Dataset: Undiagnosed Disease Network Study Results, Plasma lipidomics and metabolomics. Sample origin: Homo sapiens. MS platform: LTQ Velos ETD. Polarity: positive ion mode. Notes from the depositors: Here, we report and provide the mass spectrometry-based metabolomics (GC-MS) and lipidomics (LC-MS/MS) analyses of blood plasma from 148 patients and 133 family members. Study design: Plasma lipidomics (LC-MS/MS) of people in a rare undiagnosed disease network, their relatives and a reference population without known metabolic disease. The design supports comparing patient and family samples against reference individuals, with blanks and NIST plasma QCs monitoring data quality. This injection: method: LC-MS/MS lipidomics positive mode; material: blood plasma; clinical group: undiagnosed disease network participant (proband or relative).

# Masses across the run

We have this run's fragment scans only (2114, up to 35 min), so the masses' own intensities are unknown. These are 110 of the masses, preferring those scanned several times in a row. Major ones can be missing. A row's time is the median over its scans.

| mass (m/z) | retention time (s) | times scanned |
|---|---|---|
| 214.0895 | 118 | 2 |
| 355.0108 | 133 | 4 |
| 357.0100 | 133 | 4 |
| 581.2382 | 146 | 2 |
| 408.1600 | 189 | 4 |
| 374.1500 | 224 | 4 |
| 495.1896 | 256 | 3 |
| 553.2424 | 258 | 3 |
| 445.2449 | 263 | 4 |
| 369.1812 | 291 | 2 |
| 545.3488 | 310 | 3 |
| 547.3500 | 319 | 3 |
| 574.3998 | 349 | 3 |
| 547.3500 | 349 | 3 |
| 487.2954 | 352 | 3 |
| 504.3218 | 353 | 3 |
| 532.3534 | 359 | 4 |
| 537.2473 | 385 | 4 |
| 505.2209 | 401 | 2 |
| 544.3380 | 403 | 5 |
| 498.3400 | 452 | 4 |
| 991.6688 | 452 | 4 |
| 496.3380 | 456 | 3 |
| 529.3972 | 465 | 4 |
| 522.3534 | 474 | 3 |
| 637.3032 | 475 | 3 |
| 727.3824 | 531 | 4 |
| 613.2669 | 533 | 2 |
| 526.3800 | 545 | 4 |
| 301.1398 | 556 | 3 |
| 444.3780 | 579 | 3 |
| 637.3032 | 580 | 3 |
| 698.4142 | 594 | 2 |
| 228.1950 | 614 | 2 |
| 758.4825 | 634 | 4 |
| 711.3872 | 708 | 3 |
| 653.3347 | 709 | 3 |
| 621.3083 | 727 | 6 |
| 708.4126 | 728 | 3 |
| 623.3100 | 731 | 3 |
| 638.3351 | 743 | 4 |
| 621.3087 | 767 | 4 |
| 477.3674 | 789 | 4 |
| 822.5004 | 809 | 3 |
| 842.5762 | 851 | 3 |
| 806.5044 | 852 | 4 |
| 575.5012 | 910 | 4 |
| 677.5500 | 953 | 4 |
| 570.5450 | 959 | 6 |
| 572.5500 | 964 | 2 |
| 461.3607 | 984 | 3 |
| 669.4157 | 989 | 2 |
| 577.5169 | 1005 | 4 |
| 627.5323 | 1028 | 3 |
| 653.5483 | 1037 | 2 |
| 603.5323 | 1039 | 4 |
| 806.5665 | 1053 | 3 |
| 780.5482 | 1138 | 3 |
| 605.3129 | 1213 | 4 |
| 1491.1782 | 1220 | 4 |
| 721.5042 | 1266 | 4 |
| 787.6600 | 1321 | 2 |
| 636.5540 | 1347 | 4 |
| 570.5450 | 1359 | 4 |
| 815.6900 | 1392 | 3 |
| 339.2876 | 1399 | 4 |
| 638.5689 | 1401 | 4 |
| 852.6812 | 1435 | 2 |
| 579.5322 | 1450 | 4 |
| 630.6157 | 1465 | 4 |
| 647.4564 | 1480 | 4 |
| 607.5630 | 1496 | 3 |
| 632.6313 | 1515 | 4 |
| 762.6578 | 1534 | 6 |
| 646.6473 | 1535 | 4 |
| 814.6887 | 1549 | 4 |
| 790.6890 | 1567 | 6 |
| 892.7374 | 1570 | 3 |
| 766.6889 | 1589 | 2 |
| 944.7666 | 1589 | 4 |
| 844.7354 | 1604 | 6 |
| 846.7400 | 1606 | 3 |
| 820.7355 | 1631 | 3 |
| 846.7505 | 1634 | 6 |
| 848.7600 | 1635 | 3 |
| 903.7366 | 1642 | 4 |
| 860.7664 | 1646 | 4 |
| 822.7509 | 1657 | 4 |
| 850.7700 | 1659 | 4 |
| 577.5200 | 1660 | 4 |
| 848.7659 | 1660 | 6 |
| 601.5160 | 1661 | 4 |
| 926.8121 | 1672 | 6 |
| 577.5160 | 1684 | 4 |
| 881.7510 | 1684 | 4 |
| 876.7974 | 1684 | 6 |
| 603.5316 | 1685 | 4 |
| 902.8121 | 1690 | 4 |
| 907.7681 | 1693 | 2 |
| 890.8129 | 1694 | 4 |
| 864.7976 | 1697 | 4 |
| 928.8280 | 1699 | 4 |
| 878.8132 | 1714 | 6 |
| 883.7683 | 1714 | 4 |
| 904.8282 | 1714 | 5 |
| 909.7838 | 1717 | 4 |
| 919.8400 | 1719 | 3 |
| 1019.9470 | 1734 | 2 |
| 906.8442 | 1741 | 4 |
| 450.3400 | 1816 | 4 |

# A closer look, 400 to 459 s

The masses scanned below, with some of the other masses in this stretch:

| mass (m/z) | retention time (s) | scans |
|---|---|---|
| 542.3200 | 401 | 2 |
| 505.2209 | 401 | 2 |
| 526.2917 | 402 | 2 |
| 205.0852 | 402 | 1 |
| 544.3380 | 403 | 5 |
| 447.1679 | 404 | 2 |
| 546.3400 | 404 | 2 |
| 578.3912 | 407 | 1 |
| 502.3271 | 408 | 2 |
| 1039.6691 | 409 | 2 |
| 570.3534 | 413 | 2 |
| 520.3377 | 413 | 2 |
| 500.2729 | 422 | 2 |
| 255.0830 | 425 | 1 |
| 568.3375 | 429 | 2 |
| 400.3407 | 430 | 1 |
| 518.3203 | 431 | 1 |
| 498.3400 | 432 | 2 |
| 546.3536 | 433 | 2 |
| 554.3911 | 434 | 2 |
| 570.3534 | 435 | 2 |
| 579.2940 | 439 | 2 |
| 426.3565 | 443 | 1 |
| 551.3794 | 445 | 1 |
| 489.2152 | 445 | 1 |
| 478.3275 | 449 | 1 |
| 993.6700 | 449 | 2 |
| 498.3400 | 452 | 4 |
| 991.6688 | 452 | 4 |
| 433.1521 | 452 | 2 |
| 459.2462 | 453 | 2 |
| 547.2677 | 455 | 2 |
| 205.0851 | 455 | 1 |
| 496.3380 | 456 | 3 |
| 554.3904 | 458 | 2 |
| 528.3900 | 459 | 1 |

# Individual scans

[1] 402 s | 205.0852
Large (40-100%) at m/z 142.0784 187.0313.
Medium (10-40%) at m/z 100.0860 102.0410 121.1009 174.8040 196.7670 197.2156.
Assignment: Best ion formula, uncertain: C12H13O3+. A better scan would help confirm this.

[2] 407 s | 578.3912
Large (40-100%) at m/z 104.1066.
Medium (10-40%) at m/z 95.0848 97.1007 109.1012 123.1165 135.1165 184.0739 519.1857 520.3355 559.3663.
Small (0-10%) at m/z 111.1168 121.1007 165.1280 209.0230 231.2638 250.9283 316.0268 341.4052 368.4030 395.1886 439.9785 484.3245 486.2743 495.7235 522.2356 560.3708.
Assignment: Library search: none. No formula scored well. Low-mass fragments fit 135.1165 C10H15+, 123.1165 C9H15+, 121.1007 C9H13+, 111.1168 C8H15+, 109.1012 C8H13+, 104.1066 C5H14NO+, 97.1007 C7H13+, 95.0848 C7H11+.

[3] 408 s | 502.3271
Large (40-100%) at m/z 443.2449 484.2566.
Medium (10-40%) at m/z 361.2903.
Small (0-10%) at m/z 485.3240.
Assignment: Best ion formula, uncertain: C26H49NO6P+. A better scan would help confirm this.

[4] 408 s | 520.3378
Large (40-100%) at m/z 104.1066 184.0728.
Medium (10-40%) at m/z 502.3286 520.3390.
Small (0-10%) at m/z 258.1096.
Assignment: LPC 18:2, C26H50NO7P, [M+H]+; lysophosphatidylcholine by its class-specific fragments.
Peaks:
104.1066 C5H14NO+
184.0728 C5H15NO4P+
502.3286 C26H49NO6P+ (loss of H2O)
520.3390 precursor

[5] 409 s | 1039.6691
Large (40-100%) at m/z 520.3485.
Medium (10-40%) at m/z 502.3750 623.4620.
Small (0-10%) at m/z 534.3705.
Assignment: Comes out with scan 4, and together they fit one molecule, C26H50NO7P, as [M+H]+ there and [2M+H]+ here. So this ion is probably C52H101N2O14P2+.

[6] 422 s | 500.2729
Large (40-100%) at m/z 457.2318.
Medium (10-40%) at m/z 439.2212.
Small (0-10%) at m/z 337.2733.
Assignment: A weak lead: LPE 18:2, C23H44NO7P, [M+Na]+. Estimated probability 0.53.
Peaks:
337.2733 C21H37O3+
439.2212 C21H37NaO6P+ (loss of C2H7NO)
457.2318 C21H39NaO7P+ (loss of C2H5N)

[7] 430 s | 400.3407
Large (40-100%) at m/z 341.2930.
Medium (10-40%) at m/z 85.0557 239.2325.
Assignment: The ion is C23H46NO4+.

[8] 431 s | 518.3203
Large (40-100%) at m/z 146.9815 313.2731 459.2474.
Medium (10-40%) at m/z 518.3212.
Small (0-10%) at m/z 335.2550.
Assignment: A weak lead: LPC 16:0, C24H50NO7P, [M+Na]+. Estimated probability 0.64.
Peaks:
146.9815 C2H5NaO4P+
313.2731 C19H37O3+
459.2474 C21H41NaO7P+ (loss of C3H9N)
518.3212 precursor

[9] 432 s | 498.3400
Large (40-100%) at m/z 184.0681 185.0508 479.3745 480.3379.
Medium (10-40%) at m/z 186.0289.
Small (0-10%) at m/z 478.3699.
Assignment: Best ion formula, uncertain: C27H48NO7+. A better scan would help confirm this. Much of the strong signal is not assigned to this ion.

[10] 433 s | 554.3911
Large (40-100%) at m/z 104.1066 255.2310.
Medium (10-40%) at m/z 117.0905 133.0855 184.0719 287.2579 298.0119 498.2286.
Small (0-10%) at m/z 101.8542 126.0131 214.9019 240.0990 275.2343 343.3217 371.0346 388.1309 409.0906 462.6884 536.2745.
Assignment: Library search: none. No formula scored well. Low-mass fragments fit 133.0855 C6H13O3+, 117.0905 C6H13O2+, 104.1066 C5H14NO+.

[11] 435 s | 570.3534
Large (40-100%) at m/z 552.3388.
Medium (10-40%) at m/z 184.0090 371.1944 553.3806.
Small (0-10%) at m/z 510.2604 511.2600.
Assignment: The ion is C30H53NO7P+. A better scan would help confirm this.

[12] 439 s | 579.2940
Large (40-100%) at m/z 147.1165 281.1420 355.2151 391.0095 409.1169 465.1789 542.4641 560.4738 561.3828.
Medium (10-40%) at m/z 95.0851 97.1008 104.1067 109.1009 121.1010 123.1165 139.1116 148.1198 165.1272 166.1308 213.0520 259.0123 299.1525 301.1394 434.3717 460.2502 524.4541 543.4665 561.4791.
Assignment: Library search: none. No formula scored well. Low-mass fragments fit 165.1272 C11H17O+, 147.1165 C11H15+, 139.1116 C9H15O+, 123.1165 C9H15+, 121.1010 C9H13+, 109.1009 C8H13+, 104.1067 C5H14NO+, 97.1008 C7H13+, 95.0851 C7H11+.

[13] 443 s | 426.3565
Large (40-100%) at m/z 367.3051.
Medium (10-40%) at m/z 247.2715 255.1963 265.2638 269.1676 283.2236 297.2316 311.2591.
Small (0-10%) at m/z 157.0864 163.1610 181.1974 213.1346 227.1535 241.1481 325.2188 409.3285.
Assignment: Best ion formula, uncertain: C25H48NO4+. A better scan would help confirm this.

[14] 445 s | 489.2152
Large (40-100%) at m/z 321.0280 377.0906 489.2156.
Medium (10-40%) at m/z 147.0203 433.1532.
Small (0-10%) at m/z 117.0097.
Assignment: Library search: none. Candidate ion formulas, none certain: C23H39O7P2+ 0.17. Losses from the precursor: C4H8 to 433.1532.

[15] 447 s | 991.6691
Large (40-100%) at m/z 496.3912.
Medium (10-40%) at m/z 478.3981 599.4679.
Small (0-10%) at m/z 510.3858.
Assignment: The ion is C48H101N2O14P2+. A better scan would help confirm this. Estimated probability 0.96.
Peaks:
599.4679 C30H69N2O5P2+

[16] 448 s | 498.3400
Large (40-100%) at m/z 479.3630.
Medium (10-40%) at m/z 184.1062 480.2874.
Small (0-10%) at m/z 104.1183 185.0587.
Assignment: Best ion formula, uncertain: C27H48NO7+. A better scan would help confirm this. Much of the strong signal is not assigned to this ion.

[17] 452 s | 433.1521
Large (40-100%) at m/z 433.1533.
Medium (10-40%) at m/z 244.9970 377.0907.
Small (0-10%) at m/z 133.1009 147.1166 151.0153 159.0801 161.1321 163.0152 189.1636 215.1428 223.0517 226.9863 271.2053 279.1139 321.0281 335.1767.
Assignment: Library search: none. Candidate ion formulas, none certain: C24H27NaO4P+ 0.29. Losses from the precursor: C4H8 to 377.0907. Low-mass fragments fit 161.1321 C12H17+, 147.1166 C11H15+.

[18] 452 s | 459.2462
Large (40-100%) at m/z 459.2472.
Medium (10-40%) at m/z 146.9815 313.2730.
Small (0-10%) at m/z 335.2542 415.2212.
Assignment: Tentatively C=COP(=O)(O)OCC(O)COC(=O)CCCCCCCCCCCCCCC or a related isomer (C21H41O7P, [M+Na]+). Estimated probability 0.51.
Candidates for C21H41O7P [M+Na]+, with the chance of each:
C=COP(=O)(O)OCC(O)COC(=O)CCCCCCCCCCCCCCC: 0.25
CCCCCCCCCCCCCCCC(=O)OCC(O)COP1(=O)OCCO1 (in silico): 0.10
not listed: 0.65
Peaks:
146.9815 C2H5NaO4P+
313.2730 C19H37O3+
415.2212 C19H37NaO6P+ (loss of C2H4O)
459.2472 precursor

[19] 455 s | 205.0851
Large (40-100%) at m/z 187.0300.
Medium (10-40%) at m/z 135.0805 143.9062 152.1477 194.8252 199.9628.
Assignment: Best ion formula, uncertain: C12H13O3+. A better scan would help confirm this.

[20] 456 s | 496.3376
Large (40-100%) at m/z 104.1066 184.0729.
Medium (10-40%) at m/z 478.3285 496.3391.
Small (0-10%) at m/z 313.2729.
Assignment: Fragments are those of a lysophosphatidylcholine. Mass fits LPC 16:0, C24H50NO7P, as [M+H]+.
Peaks:
104.1066 C5H14NO+
184.0729 C5H15NO4P+
478.3285 C24H49NO6P+ (loss of H2O)
496.3391 precursor

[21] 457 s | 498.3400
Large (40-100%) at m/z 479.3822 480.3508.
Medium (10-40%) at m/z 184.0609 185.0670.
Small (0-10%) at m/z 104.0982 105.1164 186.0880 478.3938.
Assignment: Best ion formula, uncertain: C27H48NO7+. A better scan would help confirm this. Much of the strong signal is not assigned to this ion.

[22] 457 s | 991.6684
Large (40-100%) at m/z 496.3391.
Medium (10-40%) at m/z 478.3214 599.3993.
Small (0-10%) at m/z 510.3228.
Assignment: Appears at about the same time as scan 20, and the two masses fit one molecule, C24H50NO7P, as [M+H]+ there and [2M+H]+ here. That would make the ion C48H101N2O14P2+.

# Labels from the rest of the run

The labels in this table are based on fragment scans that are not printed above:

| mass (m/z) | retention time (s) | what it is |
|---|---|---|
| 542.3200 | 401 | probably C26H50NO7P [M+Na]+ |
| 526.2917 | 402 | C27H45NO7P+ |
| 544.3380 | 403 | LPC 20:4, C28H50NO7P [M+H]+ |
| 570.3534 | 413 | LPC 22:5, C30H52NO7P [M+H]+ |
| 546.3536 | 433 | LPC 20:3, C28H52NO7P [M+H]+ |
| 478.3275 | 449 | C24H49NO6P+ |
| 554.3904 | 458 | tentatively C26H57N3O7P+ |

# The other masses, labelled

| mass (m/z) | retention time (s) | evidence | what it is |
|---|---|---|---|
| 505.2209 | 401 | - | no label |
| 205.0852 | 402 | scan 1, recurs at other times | tentatively C12H13O3+ (perhaps background, or a peak's tail) |
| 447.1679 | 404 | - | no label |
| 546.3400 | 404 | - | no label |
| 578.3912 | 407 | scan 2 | no label |
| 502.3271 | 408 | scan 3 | tentatively C26H49NO6P+ |
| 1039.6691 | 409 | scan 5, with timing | probably [2M+H]+ of the molecule that gives 520.3377 (LPC 18:2) |
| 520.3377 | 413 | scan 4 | LPC 18:2, C26H50NO7P [M+H]+ |
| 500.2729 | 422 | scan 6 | tentatively LPE 18:2, C23H44NO7P [M+Na]+ |
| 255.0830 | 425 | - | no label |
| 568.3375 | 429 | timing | probably [M+Na]+ of the molecule that gives 546.3536 (LPC 20:3) |
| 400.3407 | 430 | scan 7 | probably C23H46NO4+ |
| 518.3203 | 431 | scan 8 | tentatively LPC 16:0, C24H50NO7P [M+Na]+ |
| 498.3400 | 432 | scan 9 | tentatively C27H48NO7+ (the spectrum may be mixed) |
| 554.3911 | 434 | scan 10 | no label |
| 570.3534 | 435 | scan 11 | probably C30H53NO7P+ |
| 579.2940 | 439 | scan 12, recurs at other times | no label (perhaps background, or a peak's tail) |
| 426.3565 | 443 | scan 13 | tentatively C25H48NO4+ |
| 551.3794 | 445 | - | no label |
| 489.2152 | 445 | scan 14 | no label |
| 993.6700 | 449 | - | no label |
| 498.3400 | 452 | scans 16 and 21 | tentatively C27H48NO7+ (the spectrum may be mixed) |
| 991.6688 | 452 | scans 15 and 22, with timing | probably [2M+H]+ of the molecule that gives 496.3380 (LPC 16:0) |
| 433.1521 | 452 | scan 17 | no label |
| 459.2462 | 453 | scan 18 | tentatively C=COP(=O)(O)OCC(O)COC(=O)CCCCCCCCCCCCCCC or an isomer, C21H41O7P [M+Na]+ |
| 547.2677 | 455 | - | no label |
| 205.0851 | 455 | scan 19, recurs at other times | tentatively C12H13O3+ (perhaps background, or a peak's tail) |
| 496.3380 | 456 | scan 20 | LPC 16:0, C24H50NO7P [M+H]+ |
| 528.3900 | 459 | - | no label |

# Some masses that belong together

- At 413 s, 2 masses probably come from one molecule, LPC 18:2 (C26H50NO7P): 520.3377 [M+H]+ and 1039.6691 [2M+H]+.
- At 433 s, 2 masses probably come from one molecule, LPC 20:3 (C28H52NO7P): 546.3536 [M+H]+ and 568.3375 [M+Na]+.
- At 456 s, 2 masses probably come from one molecule, LPC 16:0 (C24H50NO7P): 496.3380 [M+H]+ and 991.6688 [2M+H]+.